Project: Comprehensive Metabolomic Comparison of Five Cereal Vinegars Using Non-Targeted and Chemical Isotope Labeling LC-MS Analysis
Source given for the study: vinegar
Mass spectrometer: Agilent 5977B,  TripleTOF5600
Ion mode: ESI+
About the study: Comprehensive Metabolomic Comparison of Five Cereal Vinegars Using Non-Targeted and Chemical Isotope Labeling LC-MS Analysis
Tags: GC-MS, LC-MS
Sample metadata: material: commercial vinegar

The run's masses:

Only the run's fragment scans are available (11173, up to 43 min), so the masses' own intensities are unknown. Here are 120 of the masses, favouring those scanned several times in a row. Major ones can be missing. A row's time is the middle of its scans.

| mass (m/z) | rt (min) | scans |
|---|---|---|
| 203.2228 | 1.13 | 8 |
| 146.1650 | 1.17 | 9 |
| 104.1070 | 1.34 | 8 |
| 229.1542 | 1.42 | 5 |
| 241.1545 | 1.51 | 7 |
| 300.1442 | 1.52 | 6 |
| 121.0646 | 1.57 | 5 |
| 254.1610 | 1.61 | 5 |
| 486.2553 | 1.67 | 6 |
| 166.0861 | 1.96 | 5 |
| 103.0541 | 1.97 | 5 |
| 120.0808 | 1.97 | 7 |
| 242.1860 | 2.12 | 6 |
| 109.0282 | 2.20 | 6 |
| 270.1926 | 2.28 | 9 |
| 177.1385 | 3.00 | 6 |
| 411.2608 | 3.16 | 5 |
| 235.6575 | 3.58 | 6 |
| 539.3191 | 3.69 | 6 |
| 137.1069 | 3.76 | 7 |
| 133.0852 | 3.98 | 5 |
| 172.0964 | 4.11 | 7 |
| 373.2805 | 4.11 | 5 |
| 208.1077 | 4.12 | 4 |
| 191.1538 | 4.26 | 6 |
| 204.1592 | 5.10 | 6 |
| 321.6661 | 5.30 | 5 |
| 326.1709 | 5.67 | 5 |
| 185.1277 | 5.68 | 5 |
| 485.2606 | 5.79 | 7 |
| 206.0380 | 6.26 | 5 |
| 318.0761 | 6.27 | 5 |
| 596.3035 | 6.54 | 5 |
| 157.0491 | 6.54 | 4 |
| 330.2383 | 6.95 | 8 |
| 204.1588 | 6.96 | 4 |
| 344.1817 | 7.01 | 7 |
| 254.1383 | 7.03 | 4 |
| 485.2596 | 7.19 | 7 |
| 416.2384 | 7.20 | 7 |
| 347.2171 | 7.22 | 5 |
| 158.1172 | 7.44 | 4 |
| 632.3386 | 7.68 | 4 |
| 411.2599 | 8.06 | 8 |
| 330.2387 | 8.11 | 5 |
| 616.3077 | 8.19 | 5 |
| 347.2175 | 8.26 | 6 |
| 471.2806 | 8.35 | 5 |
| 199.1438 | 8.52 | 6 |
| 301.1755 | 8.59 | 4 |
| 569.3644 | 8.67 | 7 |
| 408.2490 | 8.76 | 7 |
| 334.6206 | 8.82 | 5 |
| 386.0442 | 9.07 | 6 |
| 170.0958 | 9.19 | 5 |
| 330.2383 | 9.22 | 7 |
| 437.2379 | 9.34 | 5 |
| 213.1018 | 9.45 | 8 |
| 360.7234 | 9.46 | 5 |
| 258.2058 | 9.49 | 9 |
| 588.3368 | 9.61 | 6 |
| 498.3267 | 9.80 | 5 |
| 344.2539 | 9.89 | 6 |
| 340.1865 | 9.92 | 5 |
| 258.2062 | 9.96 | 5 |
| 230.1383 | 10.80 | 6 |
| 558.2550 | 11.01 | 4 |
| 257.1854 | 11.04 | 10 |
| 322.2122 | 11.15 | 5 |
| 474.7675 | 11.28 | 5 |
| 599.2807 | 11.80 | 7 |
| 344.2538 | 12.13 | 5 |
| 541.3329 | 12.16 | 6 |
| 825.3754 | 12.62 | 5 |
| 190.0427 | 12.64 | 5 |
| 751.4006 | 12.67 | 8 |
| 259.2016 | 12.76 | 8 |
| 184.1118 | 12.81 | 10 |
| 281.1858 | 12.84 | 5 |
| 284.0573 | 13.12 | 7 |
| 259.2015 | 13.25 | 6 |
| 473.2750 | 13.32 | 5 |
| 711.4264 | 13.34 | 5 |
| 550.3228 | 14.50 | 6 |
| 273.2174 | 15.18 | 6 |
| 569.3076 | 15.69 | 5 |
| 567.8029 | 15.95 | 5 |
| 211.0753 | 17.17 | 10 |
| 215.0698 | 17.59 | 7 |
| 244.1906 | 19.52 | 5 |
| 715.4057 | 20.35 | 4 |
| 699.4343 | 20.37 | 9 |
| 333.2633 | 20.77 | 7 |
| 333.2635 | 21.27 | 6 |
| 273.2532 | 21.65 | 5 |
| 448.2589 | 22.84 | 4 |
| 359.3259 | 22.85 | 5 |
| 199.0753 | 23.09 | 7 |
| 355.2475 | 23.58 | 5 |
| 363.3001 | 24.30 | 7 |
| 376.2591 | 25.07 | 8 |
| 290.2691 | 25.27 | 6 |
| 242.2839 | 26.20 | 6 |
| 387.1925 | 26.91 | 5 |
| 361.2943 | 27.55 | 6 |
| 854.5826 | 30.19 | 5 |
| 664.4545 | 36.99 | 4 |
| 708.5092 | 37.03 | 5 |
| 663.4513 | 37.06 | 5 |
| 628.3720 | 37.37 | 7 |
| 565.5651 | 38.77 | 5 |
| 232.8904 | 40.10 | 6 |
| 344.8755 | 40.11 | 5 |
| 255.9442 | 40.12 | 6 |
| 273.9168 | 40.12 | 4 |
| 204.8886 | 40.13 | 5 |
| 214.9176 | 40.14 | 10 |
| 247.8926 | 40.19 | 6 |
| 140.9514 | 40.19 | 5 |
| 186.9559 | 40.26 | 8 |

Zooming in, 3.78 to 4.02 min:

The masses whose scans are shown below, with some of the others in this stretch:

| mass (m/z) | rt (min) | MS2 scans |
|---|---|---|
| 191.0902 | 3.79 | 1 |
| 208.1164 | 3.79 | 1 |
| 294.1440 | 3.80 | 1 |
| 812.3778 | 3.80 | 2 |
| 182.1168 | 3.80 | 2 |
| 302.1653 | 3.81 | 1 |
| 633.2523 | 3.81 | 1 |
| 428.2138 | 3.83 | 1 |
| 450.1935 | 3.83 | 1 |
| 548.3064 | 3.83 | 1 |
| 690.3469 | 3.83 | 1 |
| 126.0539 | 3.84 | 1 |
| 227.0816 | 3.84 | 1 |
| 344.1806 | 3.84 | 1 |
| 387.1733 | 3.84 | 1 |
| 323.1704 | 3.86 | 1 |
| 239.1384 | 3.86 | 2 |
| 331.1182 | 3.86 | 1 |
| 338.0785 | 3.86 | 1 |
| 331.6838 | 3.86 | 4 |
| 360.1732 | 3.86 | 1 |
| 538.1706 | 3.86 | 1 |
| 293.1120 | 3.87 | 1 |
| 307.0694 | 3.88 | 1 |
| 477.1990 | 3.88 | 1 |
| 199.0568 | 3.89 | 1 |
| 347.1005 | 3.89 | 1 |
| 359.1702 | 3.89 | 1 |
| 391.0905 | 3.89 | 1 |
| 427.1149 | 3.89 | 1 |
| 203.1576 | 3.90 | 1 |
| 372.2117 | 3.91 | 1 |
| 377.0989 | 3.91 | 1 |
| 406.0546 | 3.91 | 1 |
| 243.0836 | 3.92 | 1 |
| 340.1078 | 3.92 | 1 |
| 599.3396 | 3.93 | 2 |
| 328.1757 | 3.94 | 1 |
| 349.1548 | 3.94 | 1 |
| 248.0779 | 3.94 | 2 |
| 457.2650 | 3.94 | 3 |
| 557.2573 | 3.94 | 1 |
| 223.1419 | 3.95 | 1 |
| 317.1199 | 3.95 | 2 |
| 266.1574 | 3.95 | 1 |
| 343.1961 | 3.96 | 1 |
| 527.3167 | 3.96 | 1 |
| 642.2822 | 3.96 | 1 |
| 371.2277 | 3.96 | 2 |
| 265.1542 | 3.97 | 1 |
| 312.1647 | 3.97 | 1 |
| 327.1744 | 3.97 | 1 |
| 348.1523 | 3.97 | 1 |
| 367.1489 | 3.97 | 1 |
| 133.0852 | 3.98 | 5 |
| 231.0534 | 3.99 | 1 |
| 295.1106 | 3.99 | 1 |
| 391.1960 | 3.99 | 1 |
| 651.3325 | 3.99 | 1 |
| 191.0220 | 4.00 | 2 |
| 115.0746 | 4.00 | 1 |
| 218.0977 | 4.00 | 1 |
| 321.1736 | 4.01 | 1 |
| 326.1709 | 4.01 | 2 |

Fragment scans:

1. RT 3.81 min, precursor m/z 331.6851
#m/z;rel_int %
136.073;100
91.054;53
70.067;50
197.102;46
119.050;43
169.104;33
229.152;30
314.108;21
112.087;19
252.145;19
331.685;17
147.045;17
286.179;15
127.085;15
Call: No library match. No formula scored well. Fragments with one fitting formula: 91.054 C7H7+. Commonly read as 91.054 (benzyl or tropylium), though other structures fit.

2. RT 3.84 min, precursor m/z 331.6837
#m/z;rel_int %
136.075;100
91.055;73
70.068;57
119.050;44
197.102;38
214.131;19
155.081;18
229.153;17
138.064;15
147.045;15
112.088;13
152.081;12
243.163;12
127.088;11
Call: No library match. No formula scored well. Fragments with one fitting formula: 127.088 C6H11N2O+, 91.055 C7H7+. Commonly read as 91.055 (benzyl or tropylium), though other structures fit.

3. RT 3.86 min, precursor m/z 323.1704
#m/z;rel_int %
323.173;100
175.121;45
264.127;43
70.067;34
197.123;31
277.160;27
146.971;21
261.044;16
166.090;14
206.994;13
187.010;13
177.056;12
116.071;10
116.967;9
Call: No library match. No formula scored well. Fragments with one fitting formula: 116.071 C5H10NO2+.

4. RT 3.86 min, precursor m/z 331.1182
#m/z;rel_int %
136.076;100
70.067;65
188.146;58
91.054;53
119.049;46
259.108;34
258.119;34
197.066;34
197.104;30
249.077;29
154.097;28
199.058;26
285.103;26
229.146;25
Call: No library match. No formula scored well. Fragments with one fitting formula: 154.097 C7H12N3O+.

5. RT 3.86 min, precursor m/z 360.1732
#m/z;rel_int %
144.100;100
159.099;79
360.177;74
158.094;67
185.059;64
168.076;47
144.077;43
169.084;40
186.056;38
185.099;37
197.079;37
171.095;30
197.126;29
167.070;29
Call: Likely formula C18H22N4O4 ([M+H]+, ion C18H23N4O4+). What was isolated is the M+1 isotope of that ion. Estimated probability 0.83.

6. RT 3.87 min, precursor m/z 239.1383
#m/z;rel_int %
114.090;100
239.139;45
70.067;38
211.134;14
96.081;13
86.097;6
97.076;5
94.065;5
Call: Likely formula C12H18N2O3 ([M+H]+, ion C12H19N2O3+). Estimated probability 0.79.
Peak formulas, by exact mass: m/z 86.097 C5H12N+; m/z 94.065 C6H8N+; m/z 96.081 C6H10N+; m/z 97.076 C5H9N2+; m/z 114.090 C6H12NO+; m/z 239.139 precursor

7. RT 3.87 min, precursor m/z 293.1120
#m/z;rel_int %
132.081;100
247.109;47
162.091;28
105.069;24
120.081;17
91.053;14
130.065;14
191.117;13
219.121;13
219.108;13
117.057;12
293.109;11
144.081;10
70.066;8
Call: Likely formula C14H16N2O5 ([M+H]+, ion C14H17N2O5+). Estimated probability 0.93. Likely class: Carboxylic acids and derivatives.
Peak formulas, by exact mass: m/z 70.066 C4H8N+; m/z 91.053 C7H7+; m/z 105.069 C8H9+; m/z 117.057 C8H7N+•; m/z 120.081 C8H10N+; m/z 130.065 C9H8N+; m/z 132.081 C9H10N+; m/z 144.081 C10H10N+; m/z 162.091 C10H12NO+; m/z 247.109 C13H15N2O3+ (loss of CH2O2)

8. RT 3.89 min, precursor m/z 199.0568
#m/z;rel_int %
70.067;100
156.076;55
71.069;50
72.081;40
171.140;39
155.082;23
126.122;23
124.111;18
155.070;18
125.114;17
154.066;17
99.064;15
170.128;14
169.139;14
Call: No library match. No formula scored well.

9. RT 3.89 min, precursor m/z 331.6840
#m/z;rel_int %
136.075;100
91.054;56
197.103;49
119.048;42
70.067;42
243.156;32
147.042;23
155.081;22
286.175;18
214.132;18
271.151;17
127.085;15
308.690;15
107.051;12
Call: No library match. No formula scored well. Fragments with one fitting formula: 91.054 C7H7+. Commonly read as 91.054 (benzyl or tropylium), though other structures fit.

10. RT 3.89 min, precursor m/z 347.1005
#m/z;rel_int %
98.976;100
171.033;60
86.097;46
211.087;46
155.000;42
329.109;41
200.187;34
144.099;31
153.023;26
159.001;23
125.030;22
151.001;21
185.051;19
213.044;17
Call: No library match. No formula scored well. Fragments with one fitting formula: 86.097 C5H12N+. Commonly read as 86.097 (leucine or isoleucine immonium), though other structures fit.

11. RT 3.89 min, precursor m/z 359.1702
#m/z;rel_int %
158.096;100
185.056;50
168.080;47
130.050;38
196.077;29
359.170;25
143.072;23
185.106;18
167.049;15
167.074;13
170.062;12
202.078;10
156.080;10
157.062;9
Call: Likely formula C18H22N4O4 ([M+H]+, ion C18H23N4O4+). Estimated probability 0.96.
Candidates for C18H22N4O4 [M+H]+, with the chance of each: CC1NC(C(=O)NC(CCC(N)=O)C(=O)O)Cc2c1[nH]c1ccccc21 (in silico) (0.18); other (0.82)
Peak formulas, by exact mass: m/z 130.050 C5H8NO3+; m/z 156.080 C11H10N+; m/z 158.096 C11H12N+; m/z 167.049 C12H7O+; m/z 167.074 C12H9N+•; m/z 168.080 C12H10N+; m/z 185.056 C7H9N2O4+; m/z 185.106 C12H13N2+; m/z 196.077 C13H10NO+; m/z 202.078 C16H10+•; m/z 359.170 precursor

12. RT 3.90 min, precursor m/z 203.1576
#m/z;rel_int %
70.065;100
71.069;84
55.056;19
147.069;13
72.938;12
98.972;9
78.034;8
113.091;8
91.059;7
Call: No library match. No formula scored well. Fragments with one fitting formula: 70.065 C4H8N+. Commonly read as 70.065 (proline immonium), though other structures fit.

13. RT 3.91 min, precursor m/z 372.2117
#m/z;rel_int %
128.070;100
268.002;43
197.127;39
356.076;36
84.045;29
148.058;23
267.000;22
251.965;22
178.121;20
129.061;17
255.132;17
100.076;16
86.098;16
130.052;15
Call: Ion formula C17H30N3O6+; adduct and structure open. Estimated probability 0.93.
Peak formulas, by exact mass: m/z 84.045 C4H6NO+; m/z 100.076 C5H10NO+; m/z 128.070 C6H10NO2+; m/z 130.052 C8H6N2+•; m/z 197.127 C10H17N2O2+

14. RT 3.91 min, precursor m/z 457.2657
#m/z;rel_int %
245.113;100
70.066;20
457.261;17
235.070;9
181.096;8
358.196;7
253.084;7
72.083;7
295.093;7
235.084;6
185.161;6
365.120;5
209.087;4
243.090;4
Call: Likely formula C21H36N4O7 ([M+H]+, ion C21H37N4O7+). Estimated probability 0.94.
Peak formulas, by exact mass: m/z 70.066 C4H8N+; m/z 235.070 C11H11N2O4+; m/z 243.090 C17H11N2+; m/z 245.113 C10H17N2O5+; m/z 253.084 C11H13N2O5+; m/z 358.196 C16H28N3O6+ (loss of C5H9NO); m/z 457.261 precursor

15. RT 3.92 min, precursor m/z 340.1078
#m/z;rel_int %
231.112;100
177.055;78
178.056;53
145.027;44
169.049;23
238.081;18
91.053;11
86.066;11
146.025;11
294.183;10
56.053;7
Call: Best ion formula, uncertain: C16H19O8+. What was isolated is the M+1 isotope of that ion.

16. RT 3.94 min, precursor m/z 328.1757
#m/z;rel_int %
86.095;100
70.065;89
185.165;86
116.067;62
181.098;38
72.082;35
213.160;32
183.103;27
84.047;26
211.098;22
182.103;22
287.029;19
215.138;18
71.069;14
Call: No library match. No formula scored well. Fragments with one fitting formula: 72.082 C4H10N+, 70.065 C4H8N+. Commonly read as 70.065 (proline immonium), though other structures fit.

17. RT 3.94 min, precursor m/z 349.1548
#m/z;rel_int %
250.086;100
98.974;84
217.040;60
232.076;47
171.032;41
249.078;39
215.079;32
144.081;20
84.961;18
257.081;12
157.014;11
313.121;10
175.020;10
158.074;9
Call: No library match. No formula scored well. Fragments with one fitting formula: 144.081 C10H10N+.

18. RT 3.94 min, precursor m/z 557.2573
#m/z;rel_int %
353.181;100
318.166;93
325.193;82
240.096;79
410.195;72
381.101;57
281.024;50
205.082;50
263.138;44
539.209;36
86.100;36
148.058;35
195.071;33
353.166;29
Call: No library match. No formula scored well.

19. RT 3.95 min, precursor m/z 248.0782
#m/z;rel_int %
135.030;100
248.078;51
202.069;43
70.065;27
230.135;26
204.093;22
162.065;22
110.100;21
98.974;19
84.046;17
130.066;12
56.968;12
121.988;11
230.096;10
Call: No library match. No formula scored well. Fragments with one fitting formula: 130.066 C9H8N+, 70.065 C4H8N+. Commonly read as 70.065 (proline immonium), though other structures fit.

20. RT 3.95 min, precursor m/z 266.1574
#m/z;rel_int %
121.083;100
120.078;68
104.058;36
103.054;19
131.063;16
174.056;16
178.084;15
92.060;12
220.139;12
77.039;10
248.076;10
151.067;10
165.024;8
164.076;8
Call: Ion formula C14H21N2O3+; adduct and structure open. What was isolated is the M+1 isotope of that ion.

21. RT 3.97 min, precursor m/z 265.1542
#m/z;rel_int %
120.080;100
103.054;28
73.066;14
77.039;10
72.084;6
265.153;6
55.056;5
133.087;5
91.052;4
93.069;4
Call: [M+H]+ of C14H20N2O3; probably Phenylalanylvaline, CC(C)C(NC(=O)C(N)Cc1ccccc1)C(=O)O or a near isomer. Estimated probability 0.82.
Candidates for C14H20N2O3 [M+H]+, with the chance of each: Phenylalanylvaline, CC(C)C(NC(=O)C(N)Cc1ccccc1)C(=O)O (0.38); other (0.62)
Peak formulas, by exact mass: m/z 77.039 C6H5+; m/z 93.069 C7H9+; m/z 103.054 C8H7+; m/z 120.080 C8H10N+; m/z 265.153 precursor

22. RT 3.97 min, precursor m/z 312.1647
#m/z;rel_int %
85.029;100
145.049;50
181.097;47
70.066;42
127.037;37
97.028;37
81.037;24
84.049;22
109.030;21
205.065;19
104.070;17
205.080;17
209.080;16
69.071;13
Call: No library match. No formula scored well. Fragments with one fitting formula: 104.070 C4H10NO2+, 85.029 C4H5O2+, 70.066 C4H8N+, 69.071 C5H9+. Commonly read as 70.066 (proline immonium), though other structures fit.

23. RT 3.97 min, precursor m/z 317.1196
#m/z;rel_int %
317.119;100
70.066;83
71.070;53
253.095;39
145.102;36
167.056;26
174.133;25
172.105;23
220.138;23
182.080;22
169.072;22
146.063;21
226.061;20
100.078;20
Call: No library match. No formula scored well. Fragments with one fitting formula: 145.102 C11H13+, 70.066 C4H8N+. Commonly read as 70.066 (proline immonium), though other structures fit.

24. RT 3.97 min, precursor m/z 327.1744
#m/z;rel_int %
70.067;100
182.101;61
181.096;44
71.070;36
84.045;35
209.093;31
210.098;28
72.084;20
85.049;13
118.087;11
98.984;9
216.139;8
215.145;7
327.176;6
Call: Best ion formula, uncertain: C15H24N3O5+. What was isolated is the M+1 isotope of that ion.

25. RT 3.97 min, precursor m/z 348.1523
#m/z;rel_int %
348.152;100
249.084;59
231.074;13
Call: Ion formula C15H23N3NaO5+; adduct and structure open. Another ion of the same compound would help confirm this. Estimated probability 0.98.
Peak formulas, by exact mass: m/z 231.074 C10H12N2NaO3+; m/z 249.084 C10H14N2NaO4+ (loss of C5H9NO); m/z 348.152 precursor

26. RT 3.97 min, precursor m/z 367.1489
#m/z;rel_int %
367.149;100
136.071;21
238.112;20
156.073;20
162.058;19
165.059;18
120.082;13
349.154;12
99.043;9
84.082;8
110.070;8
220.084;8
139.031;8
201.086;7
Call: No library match. No formula scored well. Fragments with one fitting formula: 84.082 C5H10N+. Commonly read as 84.082 (lysine or pipecolate immonium), though other structures fit.

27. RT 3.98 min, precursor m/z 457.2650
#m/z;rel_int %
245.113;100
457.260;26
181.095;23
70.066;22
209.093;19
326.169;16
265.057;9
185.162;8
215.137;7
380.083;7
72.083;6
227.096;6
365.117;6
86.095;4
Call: Likely formula C21H36N4O7 ([M+H]+, ion C21H37N4O7+). Estimated probability 0.95.
Peak formulas, by exact mass: m/z 70.066 C4H8N+; m/z 86.095 C5H12N+; m/z 209.093 C10H13N2O3+; m/z 245.113 C10H17N2O5+

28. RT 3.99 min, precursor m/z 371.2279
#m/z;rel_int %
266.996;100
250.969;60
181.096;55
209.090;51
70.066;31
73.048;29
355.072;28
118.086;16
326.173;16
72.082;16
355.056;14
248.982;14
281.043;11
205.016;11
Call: Best ion formula, uncertain: C17H31N4O5+. Some main peaks are unassigned, so the spectrum may be mixed.

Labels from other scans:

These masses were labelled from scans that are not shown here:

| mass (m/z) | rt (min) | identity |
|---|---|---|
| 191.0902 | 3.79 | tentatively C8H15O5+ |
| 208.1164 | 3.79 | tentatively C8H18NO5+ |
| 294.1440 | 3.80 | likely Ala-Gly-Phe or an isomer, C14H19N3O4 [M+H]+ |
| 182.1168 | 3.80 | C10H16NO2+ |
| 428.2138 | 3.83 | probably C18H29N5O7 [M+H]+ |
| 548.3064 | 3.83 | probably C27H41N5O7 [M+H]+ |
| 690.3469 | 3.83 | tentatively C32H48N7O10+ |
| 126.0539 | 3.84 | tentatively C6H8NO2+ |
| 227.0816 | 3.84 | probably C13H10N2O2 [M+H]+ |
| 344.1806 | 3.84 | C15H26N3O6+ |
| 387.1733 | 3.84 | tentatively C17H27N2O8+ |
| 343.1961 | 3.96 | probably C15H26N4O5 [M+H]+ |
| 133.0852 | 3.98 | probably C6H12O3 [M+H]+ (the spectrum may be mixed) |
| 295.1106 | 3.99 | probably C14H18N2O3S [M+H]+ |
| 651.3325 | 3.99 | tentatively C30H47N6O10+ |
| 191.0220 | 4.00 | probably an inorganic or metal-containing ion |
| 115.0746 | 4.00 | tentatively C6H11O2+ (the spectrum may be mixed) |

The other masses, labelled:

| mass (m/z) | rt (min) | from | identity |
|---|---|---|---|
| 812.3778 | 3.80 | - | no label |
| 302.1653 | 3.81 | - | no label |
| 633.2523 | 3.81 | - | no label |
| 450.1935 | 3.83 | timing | probably [M+Na]+ of the molecule that gives 428.2138 (C18H29N5O7) |
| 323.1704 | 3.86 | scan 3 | no label |
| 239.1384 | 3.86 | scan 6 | probably C12H18N2O3 [M+H]+ |
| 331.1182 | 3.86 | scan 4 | no label |
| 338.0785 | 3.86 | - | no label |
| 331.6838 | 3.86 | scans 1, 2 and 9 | no label |
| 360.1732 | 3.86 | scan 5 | perhaps an isotope peak of C18H23N4O4+ |
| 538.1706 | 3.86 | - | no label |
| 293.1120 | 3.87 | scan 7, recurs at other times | probably C14H16N2O5 [M+H]+ (perhaps background, or a peak's tail) |
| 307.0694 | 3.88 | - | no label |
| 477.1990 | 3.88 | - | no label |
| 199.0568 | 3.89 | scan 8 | no label |
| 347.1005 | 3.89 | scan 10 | no label |
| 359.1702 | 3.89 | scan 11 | probably C18H22N4O4 [M+H]+ |
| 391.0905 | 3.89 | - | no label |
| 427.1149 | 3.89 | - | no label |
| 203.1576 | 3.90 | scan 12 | no label |
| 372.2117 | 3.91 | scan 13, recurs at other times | C17H30N3O6+ (perhaps background, or a peak's tail) |
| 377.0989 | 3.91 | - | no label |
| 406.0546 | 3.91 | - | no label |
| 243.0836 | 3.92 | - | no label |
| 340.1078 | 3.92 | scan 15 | perhaps an isotope peak of C16H19O8+ |
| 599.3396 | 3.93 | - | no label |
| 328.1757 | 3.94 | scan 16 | no label |
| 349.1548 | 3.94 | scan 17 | no label |
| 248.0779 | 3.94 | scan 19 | no label |
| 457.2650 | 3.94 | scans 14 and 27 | probably C21H36N4O7 [M+H]+ |
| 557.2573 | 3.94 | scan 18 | no label |
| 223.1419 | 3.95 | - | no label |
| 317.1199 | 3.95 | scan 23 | no label |
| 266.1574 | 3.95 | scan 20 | perhaps an isotope peak of C14H21N2O3+ |
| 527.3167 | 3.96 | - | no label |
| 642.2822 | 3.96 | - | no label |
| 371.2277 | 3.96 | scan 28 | tentatively C17H31N4O5+ (the spectrum may be mixed) |
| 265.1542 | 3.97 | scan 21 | likely Phenylalanylvaline or an isomer, C14H20N2O3 [M+H]+ |
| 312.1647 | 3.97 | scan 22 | no label |
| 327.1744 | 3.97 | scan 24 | perhaps an isotope peak of C15H24N3O5+ |
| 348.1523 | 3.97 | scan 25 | probably C15H23N3NaO5+ |
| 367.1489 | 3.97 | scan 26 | no label |
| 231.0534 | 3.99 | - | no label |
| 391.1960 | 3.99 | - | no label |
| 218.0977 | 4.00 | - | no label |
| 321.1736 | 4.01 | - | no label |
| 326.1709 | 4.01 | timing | probably [M+H-NH3]+ of the molecule that gives 343.1961 (C15H26N4O5) |

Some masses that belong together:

- At 3.83 min, 2 masses probably come from one molecule, C18H29N5O7: 428.2138 [M+H]+ and 450.1935 [M+Na]+.
- At 3.96 min, 2 masses probably come from one molecule, C15H26N4O5: 343.1961 [M+H]+ and 326.1709 [M+H-NH3]+.